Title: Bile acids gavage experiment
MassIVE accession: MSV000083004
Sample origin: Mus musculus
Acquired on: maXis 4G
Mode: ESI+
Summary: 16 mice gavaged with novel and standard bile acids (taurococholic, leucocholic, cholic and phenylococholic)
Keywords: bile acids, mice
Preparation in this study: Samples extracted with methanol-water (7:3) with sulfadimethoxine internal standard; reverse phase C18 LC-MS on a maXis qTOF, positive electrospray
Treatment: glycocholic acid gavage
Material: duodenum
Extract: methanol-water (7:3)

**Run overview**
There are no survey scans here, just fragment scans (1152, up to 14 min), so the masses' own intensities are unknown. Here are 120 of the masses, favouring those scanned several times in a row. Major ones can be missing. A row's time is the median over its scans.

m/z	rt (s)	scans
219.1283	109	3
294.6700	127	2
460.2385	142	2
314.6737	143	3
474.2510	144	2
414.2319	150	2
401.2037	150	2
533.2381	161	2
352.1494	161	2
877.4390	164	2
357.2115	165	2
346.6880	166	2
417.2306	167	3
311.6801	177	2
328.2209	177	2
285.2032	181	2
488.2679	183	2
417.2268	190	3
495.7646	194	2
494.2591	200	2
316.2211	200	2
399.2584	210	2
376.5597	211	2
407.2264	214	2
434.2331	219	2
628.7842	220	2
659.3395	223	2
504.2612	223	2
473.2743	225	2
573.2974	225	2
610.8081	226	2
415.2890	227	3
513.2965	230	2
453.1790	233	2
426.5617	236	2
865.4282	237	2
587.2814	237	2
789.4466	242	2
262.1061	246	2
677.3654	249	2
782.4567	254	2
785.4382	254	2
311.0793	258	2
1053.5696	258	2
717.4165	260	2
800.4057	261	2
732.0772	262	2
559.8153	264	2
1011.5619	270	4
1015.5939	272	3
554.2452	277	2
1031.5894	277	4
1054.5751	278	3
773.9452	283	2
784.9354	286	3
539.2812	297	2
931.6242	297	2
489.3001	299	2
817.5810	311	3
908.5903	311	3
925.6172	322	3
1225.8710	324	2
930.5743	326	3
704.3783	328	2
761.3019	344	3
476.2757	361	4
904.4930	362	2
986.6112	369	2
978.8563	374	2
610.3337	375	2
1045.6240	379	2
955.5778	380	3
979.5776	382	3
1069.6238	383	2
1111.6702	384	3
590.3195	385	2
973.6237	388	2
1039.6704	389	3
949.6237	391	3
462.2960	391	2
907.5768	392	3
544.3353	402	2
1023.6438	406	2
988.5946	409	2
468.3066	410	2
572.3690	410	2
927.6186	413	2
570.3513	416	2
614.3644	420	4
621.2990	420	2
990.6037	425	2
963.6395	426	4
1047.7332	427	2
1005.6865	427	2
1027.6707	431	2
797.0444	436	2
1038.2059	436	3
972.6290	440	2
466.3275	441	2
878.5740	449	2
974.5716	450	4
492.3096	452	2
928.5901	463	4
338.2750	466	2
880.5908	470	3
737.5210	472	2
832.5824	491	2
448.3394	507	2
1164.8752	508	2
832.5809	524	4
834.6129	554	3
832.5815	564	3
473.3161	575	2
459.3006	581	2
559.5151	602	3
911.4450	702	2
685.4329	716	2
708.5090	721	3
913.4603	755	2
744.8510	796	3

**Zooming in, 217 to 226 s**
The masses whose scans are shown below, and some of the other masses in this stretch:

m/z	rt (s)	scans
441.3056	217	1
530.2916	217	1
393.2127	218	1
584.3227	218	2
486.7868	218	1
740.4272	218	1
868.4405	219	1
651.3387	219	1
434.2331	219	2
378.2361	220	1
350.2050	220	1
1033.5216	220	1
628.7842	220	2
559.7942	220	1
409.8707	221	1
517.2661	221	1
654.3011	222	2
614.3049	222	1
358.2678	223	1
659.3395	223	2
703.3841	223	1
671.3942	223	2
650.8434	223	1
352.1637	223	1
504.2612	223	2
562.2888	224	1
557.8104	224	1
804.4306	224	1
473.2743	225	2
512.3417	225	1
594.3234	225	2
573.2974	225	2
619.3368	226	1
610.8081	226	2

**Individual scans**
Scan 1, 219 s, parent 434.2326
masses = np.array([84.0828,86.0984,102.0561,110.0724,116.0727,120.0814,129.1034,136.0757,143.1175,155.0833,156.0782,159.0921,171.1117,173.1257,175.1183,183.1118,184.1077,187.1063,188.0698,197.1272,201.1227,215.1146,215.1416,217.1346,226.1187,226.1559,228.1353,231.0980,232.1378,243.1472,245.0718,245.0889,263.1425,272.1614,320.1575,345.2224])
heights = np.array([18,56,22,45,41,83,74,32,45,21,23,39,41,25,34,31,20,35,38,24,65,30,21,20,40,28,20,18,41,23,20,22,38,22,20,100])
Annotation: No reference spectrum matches. No confident formula. Low-mass fragments fit 159.0921 C10H11N2+, 143.1175 C7H15N2O+, 136.0757 C8H10NO+. Possible markers: 159.0921 (tryptophan immonium), 136.0757 (tyrosine immonium).

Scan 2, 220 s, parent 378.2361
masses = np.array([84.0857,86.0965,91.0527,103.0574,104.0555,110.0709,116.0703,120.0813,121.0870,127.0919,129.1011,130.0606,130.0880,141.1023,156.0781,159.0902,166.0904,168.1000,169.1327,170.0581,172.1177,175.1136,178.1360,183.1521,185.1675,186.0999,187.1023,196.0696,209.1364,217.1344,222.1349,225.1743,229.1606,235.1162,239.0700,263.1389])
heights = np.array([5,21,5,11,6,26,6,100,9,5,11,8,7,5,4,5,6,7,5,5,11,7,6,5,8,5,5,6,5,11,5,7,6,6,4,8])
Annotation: Ion formula probably C20H32N3O4+.
Peak assignments:
- m/z 86.0965 C5H12N+
- m/z 110.0709 C5H8N3+
- m/z 116.0703 C5H10NO2+
- m/z 120.0813 C8H10N+
- m/z 130.0606 C4H8N3O2+
- m/z 141.1023 C7H13N2O+
- m/z 169.1327 C9H17N2O+
- m/z 263.1389 C14H19N2O3+

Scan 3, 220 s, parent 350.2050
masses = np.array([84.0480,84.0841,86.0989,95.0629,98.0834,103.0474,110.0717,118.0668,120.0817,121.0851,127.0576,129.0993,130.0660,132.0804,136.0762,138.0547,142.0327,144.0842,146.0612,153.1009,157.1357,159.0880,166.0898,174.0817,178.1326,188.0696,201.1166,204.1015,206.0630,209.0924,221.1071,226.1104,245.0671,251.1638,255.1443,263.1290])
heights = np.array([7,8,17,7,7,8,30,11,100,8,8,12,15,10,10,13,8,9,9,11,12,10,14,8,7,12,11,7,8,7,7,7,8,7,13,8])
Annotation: Composition C18H28N3O4+; not identified further. This scan alone may not settle the call.

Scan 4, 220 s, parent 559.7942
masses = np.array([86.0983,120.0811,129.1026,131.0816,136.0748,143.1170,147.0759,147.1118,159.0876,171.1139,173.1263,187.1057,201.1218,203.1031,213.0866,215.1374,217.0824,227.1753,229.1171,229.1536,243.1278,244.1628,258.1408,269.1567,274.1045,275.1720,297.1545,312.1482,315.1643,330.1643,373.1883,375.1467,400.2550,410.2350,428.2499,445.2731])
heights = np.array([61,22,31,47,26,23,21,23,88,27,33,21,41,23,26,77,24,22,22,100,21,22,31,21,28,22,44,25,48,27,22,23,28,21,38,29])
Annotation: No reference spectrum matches. No confident formula. Low-mass fragments fit 147.0759 C5H11N2O3+, 131.0816 C5H11N2O2+, 129.1026 C6H13N2O+, 120.0811 C8H10N+. Possible markers: 120.0811 (phenylalanine immonium).

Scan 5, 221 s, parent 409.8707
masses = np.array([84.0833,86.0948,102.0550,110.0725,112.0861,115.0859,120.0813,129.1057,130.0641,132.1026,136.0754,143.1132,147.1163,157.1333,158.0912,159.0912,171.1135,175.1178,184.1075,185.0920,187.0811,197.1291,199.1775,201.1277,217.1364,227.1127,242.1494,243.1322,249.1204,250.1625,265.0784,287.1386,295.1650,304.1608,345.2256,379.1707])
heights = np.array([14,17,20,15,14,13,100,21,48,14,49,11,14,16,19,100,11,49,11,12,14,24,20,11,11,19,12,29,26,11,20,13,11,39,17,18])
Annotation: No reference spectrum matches. No confident formula. Low-mass fragments fit 159.0912 C10H11N2+, 157.1333 C8H17N2O+, 147.1163 C11H15+, 136.0754 C8H10NO+, 120.0813 C8H10N+, 115.0859 C5H11N2O+, 102.0550 C4H8NO2+. Possible markers: 159.0912 (tryptophan immonium), 136.0754 (tyrosine immonium), 120.0813 (phenylalanine immonium).

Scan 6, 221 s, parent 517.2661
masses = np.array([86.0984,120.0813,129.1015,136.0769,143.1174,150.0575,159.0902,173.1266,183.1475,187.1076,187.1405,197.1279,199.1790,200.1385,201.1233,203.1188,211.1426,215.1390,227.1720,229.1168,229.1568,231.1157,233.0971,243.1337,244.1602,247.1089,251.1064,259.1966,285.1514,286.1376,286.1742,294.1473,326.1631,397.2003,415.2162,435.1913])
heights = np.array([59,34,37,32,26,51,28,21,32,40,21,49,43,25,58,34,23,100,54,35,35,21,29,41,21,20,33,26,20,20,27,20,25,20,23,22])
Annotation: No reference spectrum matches. No confident formula. Low-mass fragments fit 143.1174 C7H15N2O+.

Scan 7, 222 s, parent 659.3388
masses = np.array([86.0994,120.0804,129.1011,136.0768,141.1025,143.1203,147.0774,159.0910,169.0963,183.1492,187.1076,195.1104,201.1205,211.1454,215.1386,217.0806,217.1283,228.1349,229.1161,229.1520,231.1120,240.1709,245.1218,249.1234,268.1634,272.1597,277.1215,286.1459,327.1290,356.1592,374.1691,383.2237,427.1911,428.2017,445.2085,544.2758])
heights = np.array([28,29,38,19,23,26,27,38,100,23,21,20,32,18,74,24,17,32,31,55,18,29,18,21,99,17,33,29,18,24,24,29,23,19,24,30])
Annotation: C32H47N6O9+; most likely C32H46N6O9 as [M+H]+. No structure assigned. This scan alone may not settle the call.
Chance of each structure for C32H46N6O9 [M+H]+:
- 0.18 CC(NC(=O)C1CCCN1C(=O)C(Cc1ccccc1)NC(=O)C(N)CCC(=O)O)C(=O)NC(C(=O)N1CCCC1C(=O)O)C(C)C (in silico)
- 0.82 none of these
Peak assignments:
- m/z 120.0804 C8H10N+
- m/z 141.1025 C7H13N2O+
- m/z 159.0910 C10H11N2+
- m/z 169.0963 C8H13N2O2+
- m/z 183.1492 C10H19N2O+
- m/z 187.1076 C8H15N2O3+
- m/z 215.1386 C10H19N2O3+
- m/z 217.0806 C6H11N5O4+•
- m/z 217.1283 C8H17N4O3+
- m/z 228.1349 C10H18N3O3+
- m/z 229.1161 C8H15N5O3+•
- m/z 231.1120 C13H15N2O2+
- m/z 240.1709 C12H22N3O2+
- m/z 249.1234 C13H17N2O3+
- m/z 272.1597 C12H22N3O4+
- m/z 277.1215 C19H17O2+
- m/z 286.1459 C20H18N2+•
- m/z 327.1290 C13H19N4O6+
- m/z 356.1592 C19H22N3O4+
- m/z 383.2237 C13H31N6O7+
- m/z 428.2017 C19H30N3O8+
- m/z 445.2085 C22H29N4O6+
- m/z 544.2758 C27H38N5O7+

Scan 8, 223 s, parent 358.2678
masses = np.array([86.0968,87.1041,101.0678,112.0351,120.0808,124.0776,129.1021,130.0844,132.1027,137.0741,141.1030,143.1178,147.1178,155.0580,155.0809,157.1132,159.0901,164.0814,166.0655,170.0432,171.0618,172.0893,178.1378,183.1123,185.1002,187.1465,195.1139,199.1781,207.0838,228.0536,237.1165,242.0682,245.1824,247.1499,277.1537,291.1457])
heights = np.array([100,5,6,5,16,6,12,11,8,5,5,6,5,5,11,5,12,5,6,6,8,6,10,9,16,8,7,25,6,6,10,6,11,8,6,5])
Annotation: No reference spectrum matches. No confident formula. Low-mass fragments fit 143.1178 C7H15N2O+, 129.1021 C6H13N2O+, 120.0808 C8H10N+, 86.0968 C5H12N+. Possible markers: 120.0808 (phenylalanine immonium), 86.0968 (leucine or isoleucine immonium).

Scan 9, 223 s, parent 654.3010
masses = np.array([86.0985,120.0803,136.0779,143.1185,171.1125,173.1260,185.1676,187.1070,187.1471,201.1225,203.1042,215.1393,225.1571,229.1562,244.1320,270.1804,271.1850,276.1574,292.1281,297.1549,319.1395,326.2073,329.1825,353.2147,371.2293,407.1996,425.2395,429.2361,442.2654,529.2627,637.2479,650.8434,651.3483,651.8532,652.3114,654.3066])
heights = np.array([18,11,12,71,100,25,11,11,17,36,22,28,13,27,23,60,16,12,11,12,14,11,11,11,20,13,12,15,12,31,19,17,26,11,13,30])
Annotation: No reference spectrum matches. No confident formula. Low-mass fragments fit 171.1125 C8H15N2O2+, 120.0803 C8H10N+.

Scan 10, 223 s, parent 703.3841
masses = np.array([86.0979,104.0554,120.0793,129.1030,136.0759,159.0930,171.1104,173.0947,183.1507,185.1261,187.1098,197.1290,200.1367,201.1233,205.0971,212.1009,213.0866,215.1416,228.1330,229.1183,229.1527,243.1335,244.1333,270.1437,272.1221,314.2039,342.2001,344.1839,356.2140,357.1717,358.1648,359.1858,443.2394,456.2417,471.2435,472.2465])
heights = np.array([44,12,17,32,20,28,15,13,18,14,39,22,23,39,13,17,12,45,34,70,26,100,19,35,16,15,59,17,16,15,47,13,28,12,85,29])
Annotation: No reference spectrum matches. No confident formula. Low-mass fragments fit 136.0759 C8H10NO+. Possible markers: 136.0759 (tyrosine immonium).

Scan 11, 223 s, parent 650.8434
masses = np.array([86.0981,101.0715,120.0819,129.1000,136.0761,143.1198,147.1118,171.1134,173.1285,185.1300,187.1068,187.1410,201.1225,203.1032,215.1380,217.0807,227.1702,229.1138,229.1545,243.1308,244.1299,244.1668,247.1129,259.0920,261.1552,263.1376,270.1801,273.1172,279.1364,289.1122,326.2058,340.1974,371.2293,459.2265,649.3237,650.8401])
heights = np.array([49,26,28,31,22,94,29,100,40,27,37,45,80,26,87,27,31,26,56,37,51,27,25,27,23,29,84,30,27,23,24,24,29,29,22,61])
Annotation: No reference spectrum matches. No confident formula. Low-mass fragments fit 173.1285 C8H17N2O2+, 136.0761 C8H10NO+. Possible markers: 136.0761 (tyrosine immonium).

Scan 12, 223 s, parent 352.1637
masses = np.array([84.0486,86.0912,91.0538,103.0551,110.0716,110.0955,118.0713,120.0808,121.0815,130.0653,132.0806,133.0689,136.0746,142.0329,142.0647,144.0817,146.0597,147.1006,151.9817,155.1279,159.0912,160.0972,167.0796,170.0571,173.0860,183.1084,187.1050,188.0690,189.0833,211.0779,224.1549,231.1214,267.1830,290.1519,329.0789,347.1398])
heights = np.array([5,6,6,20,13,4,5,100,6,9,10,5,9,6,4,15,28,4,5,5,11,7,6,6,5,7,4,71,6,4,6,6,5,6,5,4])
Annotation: Tentatively Trp-Phe, NC(Cc1c[nH]c2ccccc12)C(=O)NC(Cc1ccccc1)C(=O)O or a related isomer (C20H21N3O3, [M+H]+). This scan alone may not settle the call.
Chance of each structure for C20H21N3O3 [M+H]+:
- 0.20 Trp-Phe, NC(Cc1c[nH]c2ccccc12)C(=O)NC(Cc1ccccc1)C(=O)O
- 0.80 none of these
Peak assignments:
- m/z 91.0538 C7H7+
- m/z 110.0716 C5H8N3+
- m/z 110.0955 C7H12N+
- m/z 120.0808 C8H10N+
- m/z 130.0653 C9H8N+
- m/z 132.0806 C9H10N+
- m/z 136.0746 C8H10NO+
- m/z 142.0647 C10H8N+
- m/z 146.0597 C9H8NO+
- m/z 147.1006 C7H15O3+
- m/z 159.0912 C10H11N2+
- m/z 160.0972 C7H14NO3+

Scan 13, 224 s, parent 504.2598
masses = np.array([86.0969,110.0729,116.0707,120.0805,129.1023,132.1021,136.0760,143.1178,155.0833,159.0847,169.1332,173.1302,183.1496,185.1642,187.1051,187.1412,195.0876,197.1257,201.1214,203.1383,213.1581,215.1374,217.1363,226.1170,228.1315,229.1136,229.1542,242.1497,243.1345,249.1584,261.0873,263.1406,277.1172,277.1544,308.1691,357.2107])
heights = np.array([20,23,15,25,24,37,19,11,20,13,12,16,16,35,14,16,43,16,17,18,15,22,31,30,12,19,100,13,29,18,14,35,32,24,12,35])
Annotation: Ion formula probably C24H42NO8S+. This spectrum alone may not be enough to confirm it. Much of the strong signal is not assigned to this ion.

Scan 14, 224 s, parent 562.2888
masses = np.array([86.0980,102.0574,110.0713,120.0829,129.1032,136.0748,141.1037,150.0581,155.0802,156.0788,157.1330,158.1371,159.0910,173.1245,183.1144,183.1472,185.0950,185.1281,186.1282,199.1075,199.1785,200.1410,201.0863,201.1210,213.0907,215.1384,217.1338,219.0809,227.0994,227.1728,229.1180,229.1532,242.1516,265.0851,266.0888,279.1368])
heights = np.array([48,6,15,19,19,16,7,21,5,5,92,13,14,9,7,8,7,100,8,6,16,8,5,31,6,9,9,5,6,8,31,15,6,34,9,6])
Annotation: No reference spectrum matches. No confident formula. Low-mass fragments fit 159.0910 C10H11N2+, 157.1330 C8H17N2O+, 110.0713 C5H8N3+.

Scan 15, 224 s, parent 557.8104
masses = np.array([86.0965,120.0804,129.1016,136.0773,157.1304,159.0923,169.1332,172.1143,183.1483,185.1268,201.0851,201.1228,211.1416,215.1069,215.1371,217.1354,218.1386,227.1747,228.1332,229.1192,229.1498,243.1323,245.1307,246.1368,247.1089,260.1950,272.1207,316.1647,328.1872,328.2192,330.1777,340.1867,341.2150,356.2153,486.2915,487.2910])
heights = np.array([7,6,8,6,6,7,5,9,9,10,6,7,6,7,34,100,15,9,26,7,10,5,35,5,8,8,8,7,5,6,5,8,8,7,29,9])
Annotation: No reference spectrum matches. No confident formula. Low-mass fragments fit 169.1332 C9H17N2O+, 120.0804 C8H10N+, 86.0965 C5H12N+.

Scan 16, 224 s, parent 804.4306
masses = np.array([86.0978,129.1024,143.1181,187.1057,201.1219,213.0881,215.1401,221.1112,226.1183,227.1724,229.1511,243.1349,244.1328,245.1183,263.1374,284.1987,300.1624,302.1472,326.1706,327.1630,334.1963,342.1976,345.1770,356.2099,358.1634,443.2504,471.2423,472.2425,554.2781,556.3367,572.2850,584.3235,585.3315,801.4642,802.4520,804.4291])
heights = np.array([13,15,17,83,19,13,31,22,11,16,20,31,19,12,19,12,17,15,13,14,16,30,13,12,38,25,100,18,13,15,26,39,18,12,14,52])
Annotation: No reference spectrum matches. No confident formula. Low-mass fragments fit 143.1181 C7H15N2O+, 129.1024 C6H13N2O+.

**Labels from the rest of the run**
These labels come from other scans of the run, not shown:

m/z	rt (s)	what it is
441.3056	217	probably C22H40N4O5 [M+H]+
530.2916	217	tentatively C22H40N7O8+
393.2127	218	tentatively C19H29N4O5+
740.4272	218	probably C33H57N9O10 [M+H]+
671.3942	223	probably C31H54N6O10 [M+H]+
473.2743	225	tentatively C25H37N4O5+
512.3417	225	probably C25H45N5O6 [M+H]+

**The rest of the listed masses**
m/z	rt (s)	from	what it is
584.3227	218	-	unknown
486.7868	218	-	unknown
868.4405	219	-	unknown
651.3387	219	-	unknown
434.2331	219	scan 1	unknown
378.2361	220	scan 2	tentatively C20H32N3O4+
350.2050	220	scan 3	probably C18H28N3O4+
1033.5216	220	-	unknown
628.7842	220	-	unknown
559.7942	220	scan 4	unknown
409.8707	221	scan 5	unknown
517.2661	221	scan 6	unknown
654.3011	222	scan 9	unknown
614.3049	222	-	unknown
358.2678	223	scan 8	unknown
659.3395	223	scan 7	probably C32H46N6O9 [M+H]+
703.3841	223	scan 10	unknown
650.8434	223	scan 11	unknown
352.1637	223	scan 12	tentatively Trp-Phe or an isomer, C20H21N3O3 [M+H]+
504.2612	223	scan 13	tentatively C24H42NO8S+ (the spectrum may be mixed)
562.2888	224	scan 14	unknown
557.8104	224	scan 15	unknown
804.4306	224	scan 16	unknown
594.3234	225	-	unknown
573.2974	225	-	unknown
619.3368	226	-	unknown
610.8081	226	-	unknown